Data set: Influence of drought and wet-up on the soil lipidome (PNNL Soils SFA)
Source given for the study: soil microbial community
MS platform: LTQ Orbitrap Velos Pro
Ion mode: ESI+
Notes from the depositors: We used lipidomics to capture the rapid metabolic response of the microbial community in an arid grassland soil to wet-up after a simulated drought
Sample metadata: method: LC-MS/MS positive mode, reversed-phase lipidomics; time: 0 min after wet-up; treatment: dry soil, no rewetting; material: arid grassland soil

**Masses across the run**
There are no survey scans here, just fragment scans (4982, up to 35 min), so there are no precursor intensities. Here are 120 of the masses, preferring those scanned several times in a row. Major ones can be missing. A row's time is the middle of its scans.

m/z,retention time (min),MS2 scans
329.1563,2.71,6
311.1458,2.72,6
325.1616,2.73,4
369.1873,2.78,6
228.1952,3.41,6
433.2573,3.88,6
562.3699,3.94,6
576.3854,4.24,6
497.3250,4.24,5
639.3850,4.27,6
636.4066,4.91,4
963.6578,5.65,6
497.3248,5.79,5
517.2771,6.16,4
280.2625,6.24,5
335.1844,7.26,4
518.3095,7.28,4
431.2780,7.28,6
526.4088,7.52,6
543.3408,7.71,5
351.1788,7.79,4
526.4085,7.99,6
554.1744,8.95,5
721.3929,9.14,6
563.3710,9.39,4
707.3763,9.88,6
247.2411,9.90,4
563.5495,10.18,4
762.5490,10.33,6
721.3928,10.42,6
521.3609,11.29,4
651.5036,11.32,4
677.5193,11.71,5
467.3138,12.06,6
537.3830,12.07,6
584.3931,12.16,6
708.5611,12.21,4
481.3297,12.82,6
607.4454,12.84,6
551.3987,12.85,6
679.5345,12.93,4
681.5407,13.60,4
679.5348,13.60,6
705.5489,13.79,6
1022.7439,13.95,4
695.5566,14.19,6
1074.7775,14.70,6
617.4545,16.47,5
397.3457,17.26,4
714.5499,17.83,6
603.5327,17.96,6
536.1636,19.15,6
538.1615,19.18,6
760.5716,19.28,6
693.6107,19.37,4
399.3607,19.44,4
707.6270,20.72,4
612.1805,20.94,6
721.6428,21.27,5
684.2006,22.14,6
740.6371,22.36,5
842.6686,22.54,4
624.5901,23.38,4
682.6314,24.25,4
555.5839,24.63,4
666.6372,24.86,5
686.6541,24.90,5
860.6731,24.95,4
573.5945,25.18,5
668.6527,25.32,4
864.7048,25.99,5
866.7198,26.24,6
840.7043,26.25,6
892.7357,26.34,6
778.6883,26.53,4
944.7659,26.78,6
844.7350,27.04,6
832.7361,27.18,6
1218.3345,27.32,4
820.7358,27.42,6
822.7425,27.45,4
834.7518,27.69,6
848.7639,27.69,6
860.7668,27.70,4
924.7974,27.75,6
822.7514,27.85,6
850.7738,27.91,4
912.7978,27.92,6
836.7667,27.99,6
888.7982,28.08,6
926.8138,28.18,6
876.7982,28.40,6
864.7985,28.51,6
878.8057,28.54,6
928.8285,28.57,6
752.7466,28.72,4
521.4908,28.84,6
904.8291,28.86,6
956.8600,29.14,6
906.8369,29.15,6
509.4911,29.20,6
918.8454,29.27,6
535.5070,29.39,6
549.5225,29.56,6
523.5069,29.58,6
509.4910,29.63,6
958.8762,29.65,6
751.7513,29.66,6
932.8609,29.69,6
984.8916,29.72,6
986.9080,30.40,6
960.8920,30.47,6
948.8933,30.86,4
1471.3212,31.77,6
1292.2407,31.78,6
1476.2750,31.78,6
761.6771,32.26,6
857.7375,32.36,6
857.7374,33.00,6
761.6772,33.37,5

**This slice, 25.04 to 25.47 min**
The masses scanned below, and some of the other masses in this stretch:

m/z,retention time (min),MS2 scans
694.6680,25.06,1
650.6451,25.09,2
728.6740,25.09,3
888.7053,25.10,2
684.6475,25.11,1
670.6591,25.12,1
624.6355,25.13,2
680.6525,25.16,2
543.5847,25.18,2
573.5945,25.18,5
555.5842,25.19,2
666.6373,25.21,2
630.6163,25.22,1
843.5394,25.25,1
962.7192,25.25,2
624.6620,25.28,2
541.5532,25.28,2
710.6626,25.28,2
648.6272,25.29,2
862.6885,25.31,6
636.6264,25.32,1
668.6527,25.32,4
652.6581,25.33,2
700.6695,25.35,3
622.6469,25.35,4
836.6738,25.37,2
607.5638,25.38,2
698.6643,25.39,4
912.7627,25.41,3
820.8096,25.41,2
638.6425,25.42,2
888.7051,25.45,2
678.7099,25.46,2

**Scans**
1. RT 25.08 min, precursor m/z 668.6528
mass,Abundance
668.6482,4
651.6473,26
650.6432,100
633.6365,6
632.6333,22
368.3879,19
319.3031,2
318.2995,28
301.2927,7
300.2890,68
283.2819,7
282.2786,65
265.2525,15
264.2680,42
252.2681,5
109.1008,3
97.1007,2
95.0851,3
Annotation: Probably Cer 42:0;O3, C42H85NO4, as [M+H]+. (p = 0.71).
Assigned peaks:
252.2681 C17H34N+
264.2680 C18H34N+
265.2525 C18H33O+
282.2786 C18H36NO+
300.2890 C18H38NO2+
318.2995 C18H40NO3+
368.3879 C24H50NO+
632.6333 C42H82NO2+ (2 H2O lost)
650.6432 C42H84NO3+ (H2O lost)
668.6482 C42H86NO4+ precursor

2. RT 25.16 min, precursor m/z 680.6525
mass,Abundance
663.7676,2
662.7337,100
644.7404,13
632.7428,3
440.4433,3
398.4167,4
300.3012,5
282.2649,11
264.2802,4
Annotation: Ion formula C43H86NO4+; adduct and structure open. A better scan would help confirm this. Much of the strong signal is not assigned to this ion.

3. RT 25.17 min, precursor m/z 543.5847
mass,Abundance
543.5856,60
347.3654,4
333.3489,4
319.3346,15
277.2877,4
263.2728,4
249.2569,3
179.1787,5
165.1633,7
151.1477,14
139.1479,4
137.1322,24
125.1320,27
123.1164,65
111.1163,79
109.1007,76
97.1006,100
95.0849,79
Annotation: Ion formula probably C39H75+. (p = 0.82).
Assigned peaks:
95.0849 C7H11+
97.1006 C7H13+
109.1007 C8H13+
111.1163 C8H15+
123.1164 C9H15+
125.1320 C9H17+
137.1322 C10H17+
139.1479 C10H19+
151.1477 C11H19+
165.1633 C12H21+
179.1787 C13H23+
263.2728 C19H35+
319.3346 C23H43+
347.3654 C25H47+ (C14H28 lost)
543.5856 C39H75+ precursor

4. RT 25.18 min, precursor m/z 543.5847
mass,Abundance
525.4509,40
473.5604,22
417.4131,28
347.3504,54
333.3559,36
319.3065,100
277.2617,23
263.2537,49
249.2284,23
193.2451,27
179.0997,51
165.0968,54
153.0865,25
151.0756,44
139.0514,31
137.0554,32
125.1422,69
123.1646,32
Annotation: Ion formula probably C39H75+. A better scan would help confirm this. Much of the strong signal is not assigned to this ion.

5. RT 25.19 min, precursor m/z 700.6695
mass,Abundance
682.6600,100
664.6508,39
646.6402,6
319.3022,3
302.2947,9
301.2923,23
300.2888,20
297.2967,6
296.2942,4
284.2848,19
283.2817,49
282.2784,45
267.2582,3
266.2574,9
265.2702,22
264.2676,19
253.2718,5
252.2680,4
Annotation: Ion formula probably C43H88NO5+. What was isolated is the M+2 isotope of that ion.

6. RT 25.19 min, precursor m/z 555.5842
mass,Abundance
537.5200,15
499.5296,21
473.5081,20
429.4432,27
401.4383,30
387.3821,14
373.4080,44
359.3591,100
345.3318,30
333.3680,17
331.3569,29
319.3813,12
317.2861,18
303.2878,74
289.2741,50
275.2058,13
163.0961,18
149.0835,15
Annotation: Ion formula C40H75+; adduct and structure open. A better scan would help confirm this. Much of the strong signal is not assigned to this ion.

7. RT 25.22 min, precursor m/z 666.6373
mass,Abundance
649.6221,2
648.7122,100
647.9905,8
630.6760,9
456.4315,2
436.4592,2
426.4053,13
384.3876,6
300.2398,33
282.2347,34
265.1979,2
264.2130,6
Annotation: Ion formula probably C42H84NO4+.

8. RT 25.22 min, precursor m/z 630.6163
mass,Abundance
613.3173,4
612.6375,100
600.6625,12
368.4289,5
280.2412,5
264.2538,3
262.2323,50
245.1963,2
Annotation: Ion formula probably C42H80NO2+. A better scan would help confirm this. Much of the strong signal is not assigned to this ion.

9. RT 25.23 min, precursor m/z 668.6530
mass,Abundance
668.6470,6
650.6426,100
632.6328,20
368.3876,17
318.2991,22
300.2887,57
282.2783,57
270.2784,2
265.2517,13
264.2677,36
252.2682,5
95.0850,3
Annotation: Probably Cer 42:0;O3, C42H85NO4, as [M+H]+. (p = 0.73).
Assigned peaks:
252.2682 C17H34N+
264.2677 C18H34N+
265.2517 C18H33O+
282.2783 C18H36NO+
300.2887 C18H38NO2+
318.2991 C18H40NO3+
368.3876 C24H50NO+
632.6328 C42H82NO2+ (2 H2O lost)
650.6426 C42H84NO3+ (H2O lost)
668.6470 C42H86NO4+ precursor

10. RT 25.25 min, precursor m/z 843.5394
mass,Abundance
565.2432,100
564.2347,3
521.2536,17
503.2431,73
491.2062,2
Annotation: Ion formula probably C53H71N4O5+. (p = 0.54).
Assigned peaks:
503.2431 C32H31N4O2+
521.2536 C32H33N4O3+
565.2432 C33H33N4O5+

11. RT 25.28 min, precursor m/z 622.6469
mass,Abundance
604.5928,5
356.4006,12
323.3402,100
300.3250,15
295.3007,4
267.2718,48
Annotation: Ion formula probably C41H84NO2+. A better scan would help confirm this. Much of the strong signal is not assigned to this ion.

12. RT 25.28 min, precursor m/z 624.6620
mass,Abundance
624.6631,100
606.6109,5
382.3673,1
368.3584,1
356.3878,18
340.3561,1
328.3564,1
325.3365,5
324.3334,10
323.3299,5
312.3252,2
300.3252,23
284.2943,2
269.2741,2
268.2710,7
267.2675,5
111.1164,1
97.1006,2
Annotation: Ion formula probably C41H86NO2+. A better scan would help confirm this. (p = 0.79).
Assigned peaks:
97.1006 C7H13+
111.1164 C8H15+
267.2675 C18H35O+
284.2943 C18H38NO+
300.3252 C19H42NO+
312.3252 C20H42NO+
323.3299 C22H43O+
328.3564 C21H46NO+
340.3561 C22H46NO+
356.3878 C23H50NO+
624.6631 C41H86NO2+ precursor

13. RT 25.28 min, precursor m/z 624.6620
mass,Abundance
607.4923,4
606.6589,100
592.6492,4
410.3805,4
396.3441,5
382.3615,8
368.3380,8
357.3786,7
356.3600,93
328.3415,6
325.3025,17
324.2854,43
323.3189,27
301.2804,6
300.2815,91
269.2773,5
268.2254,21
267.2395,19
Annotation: Ion formula probably C41H86NO2+. A better scan would help confirm this.

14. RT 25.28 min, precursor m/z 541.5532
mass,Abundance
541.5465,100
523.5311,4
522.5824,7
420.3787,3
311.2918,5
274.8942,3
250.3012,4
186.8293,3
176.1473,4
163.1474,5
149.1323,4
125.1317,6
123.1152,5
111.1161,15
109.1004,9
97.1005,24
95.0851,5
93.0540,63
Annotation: Tentatively the lipid MG O-32:0 (C35H72O3, [M+H]+). A better scan would help confirm this. (p = 0.57).
Assigned peaks:
93.0540 C3H9O3+
95.0851 C7H11+
97.1005 C7H13+
109.1004 C8H13+
111.1161 C8H15+
125.1317 C9H17+
149.1323 C11H17+
163.1474 C12H19+

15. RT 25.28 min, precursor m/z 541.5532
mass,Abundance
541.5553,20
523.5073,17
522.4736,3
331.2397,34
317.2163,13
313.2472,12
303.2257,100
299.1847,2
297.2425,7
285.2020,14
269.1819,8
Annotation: Ion formula probably C35H73O3+. A better scan would help confirm this. Much of the strong signal is not assigned to this ion.

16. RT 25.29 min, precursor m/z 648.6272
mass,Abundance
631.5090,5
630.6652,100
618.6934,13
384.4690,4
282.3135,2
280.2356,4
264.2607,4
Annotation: Likely inorganic or metal-containing ion. (p = 0.80)

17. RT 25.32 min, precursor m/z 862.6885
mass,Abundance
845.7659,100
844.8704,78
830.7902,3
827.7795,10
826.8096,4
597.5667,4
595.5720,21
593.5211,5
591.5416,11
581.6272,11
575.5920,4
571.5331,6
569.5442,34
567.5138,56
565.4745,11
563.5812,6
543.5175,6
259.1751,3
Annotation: Ion formula probably C55H92NO6+. A better scan would help confirm this. Much of the strong signal is not assigned to this ion.

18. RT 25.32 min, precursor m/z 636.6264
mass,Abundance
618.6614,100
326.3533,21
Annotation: Ion formula probably C41H82NO3+. Much of the strong signal is not assigned to this ion.

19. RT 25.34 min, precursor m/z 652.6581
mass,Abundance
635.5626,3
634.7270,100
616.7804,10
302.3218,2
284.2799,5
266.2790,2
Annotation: Ion formula C42H86NO3+; adduct and structure open. A better scan would help confirm this. Much of the strong signal is not assigned to this ion.

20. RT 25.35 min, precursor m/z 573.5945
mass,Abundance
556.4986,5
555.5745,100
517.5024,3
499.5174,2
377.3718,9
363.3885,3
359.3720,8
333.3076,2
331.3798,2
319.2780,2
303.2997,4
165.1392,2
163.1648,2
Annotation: Ion formula probably C40H77O+. A better scan would help confirm this. Much of the strong signal is not assigned to this ion.

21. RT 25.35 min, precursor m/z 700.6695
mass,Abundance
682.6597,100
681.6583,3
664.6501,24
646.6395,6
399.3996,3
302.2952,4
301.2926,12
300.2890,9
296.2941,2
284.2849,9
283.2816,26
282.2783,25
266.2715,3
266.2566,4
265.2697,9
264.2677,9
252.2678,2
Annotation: Ion formula probably C43H88NO5+. What was isolated is the M+2 isotope of that ion.

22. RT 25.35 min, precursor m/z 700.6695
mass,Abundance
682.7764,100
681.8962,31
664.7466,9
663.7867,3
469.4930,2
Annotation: Ion formula C43H88NO5+; adduct and structure open. What was isolated is the M+2 isotope of that ion.

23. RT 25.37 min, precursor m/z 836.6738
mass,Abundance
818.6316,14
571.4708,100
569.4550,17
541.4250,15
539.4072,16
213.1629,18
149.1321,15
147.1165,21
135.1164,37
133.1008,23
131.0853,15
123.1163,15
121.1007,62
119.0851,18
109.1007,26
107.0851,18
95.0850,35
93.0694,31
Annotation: Ion formula probably C53H90NO6+.
Assigned peaks:
93.0694 C7H9+
95.0850 C7H11+
107.0851 C8H11+
109.1007 C8H13+
119.0851 C9H11+
121.1007 C9H13+
123.1163 C9H15+
131.0853 C10H11+
133.1008 C10H13+
135.1164 C10H15+
147.1165 C11H15+
149.1321 C11H17+
213.1629 C16H21+
539.4072 C35H55O4+
541.4250 C35H57O4+
569.4550 C37H61O4+
571.4708 C37H63O4+

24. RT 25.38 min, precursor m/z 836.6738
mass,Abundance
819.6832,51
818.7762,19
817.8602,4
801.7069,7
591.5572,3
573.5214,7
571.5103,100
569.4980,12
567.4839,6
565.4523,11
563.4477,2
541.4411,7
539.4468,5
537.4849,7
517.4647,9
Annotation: Ion formula probably C53H90NO6+. (p = 0.52).
Assigned peaks:
537.4849 C34H65O4+
571.5103 C41H65N+•
573.5214 C38H69O3+

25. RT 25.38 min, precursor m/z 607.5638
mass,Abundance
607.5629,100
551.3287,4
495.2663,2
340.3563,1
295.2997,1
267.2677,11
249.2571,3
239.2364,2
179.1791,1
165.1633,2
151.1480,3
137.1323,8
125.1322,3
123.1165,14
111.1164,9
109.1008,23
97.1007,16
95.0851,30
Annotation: Ion formula C39H75O4+; adduct and structure open. (p = 1.00). Likely class: Glycerolipids.
Assigned peaks:
95.0851 C7H11+
97.1007 C7H13+
109.1008 C8H13+
111.1164 C8H15+
123.1165 C9H15+
125.1322 C9H17+
137.1323 C10H17+
151.1480 C11H19+
165.1633 C12H21+
239.2364 C16H31O+
249.2571 C18H33+
267.2677 C18H35O+
607.5629 C39H75O4+ precursor

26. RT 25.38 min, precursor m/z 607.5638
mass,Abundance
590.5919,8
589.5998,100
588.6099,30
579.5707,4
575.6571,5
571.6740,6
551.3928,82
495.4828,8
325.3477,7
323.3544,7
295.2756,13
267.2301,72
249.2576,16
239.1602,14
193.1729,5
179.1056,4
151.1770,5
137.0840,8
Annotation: Ion formula C39H75O4+; adduct and structure open. A better scan would help confirm this.

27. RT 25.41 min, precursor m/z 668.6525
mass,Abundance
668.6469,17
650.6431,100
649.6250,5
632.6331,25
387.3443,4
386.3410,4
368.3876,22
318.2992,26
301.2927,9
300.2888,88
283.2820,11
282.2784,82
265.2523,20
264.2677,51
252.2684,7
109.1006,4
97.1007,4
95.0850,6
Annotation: Probably Cer 42:0;O3, C42H85NO4, as [M+H]+. (p = 0.71).
Assigned peaks:
95.0850 C7H11+
97.1007 C7H13+
109.1006 C8H13+
252.2684 C17H34N+
264.2677 C18H34N+
265.2523 C18H33O+
282.2784 C18H36NO+
300.2888 C18H38NO2+
318.2992 C18H40NO3+
368.3876 C24H50NO+
387.3443 C23H47O4+
632.6331 C42H82NO2+ (2 H2O lost)
650.6431 C42H84NO3+ (H2O lost)
668.6469 C42H86NO4+ precursor

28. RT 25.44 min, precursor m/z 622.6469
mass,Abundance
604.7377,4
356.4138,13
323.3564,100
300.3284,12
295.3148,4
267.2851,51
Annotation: Ion formula probably C41H84NO2+. A better scan would help confirm this.

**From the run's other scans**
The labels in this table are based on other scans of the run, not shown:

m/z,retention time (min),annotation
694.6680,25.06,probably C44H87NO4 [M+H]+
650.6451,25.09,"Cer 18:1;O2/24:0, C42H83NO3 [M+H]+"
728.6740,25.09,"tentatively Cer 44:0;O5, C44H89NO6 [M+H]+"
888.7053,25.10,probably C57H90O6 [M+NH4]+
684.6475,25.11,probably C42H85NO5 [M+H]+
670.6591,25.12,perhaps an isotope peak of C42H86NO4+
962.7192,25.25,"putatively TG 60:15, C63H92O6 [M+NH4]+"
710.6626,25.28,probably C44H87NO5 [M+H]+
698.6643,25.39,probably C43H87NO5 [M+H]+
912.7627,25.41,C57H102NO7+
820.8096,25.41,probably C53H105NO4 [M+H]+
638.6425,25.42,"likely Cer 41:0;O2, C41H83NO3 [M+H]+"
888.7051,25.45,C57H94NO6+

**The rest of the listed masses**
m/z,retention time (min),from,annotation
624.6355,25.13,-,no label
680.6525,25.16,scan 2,probably C43H86NO4+ (the spectrum may be mixed)
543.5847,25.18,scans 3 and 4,tentatively C39H75+
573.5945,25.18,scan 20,tentatively C40H77O+ (the spectrum may be mixed)
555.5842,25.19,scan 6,probably C40H75+ (the spectrum may be mixed)
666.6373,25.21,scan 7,tentatively C42H84NO4+
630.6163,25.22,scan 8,tentatively C42H80NO2+ (the spectrum may be mixed)
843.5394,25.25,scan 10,tentatively C53H71N4O5+
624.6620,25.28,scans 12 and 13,tentatively C41H86NO2+
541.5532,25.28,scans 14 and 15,"tentatively MG O-32:0, C35H72O3 [M+H]+"
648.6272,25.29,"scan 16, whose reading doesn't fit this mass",no label
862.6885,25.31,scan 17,tentatively C55H92NO6+ (the spectrum may be mixed)
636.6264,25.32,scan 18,tentatively C41H82NO3+ (the spectrum may be mixed)
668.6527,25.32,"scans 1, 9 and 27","likely Cer 42:0;O3, C42H85NO4 [M+H]+"
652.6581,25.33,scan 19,probably C42H86NO3+ (the spectrum may be mixed)
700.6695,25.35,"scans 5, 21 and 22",perhaps an isotope peak of C43H88NO5+
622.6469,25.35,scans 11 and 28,tentatively C41H84NO2+ (the spectrum may be mixed)
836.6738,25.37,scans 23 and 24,tentatively C53H90NO6+
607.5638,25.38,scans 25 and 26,C39H75O4+
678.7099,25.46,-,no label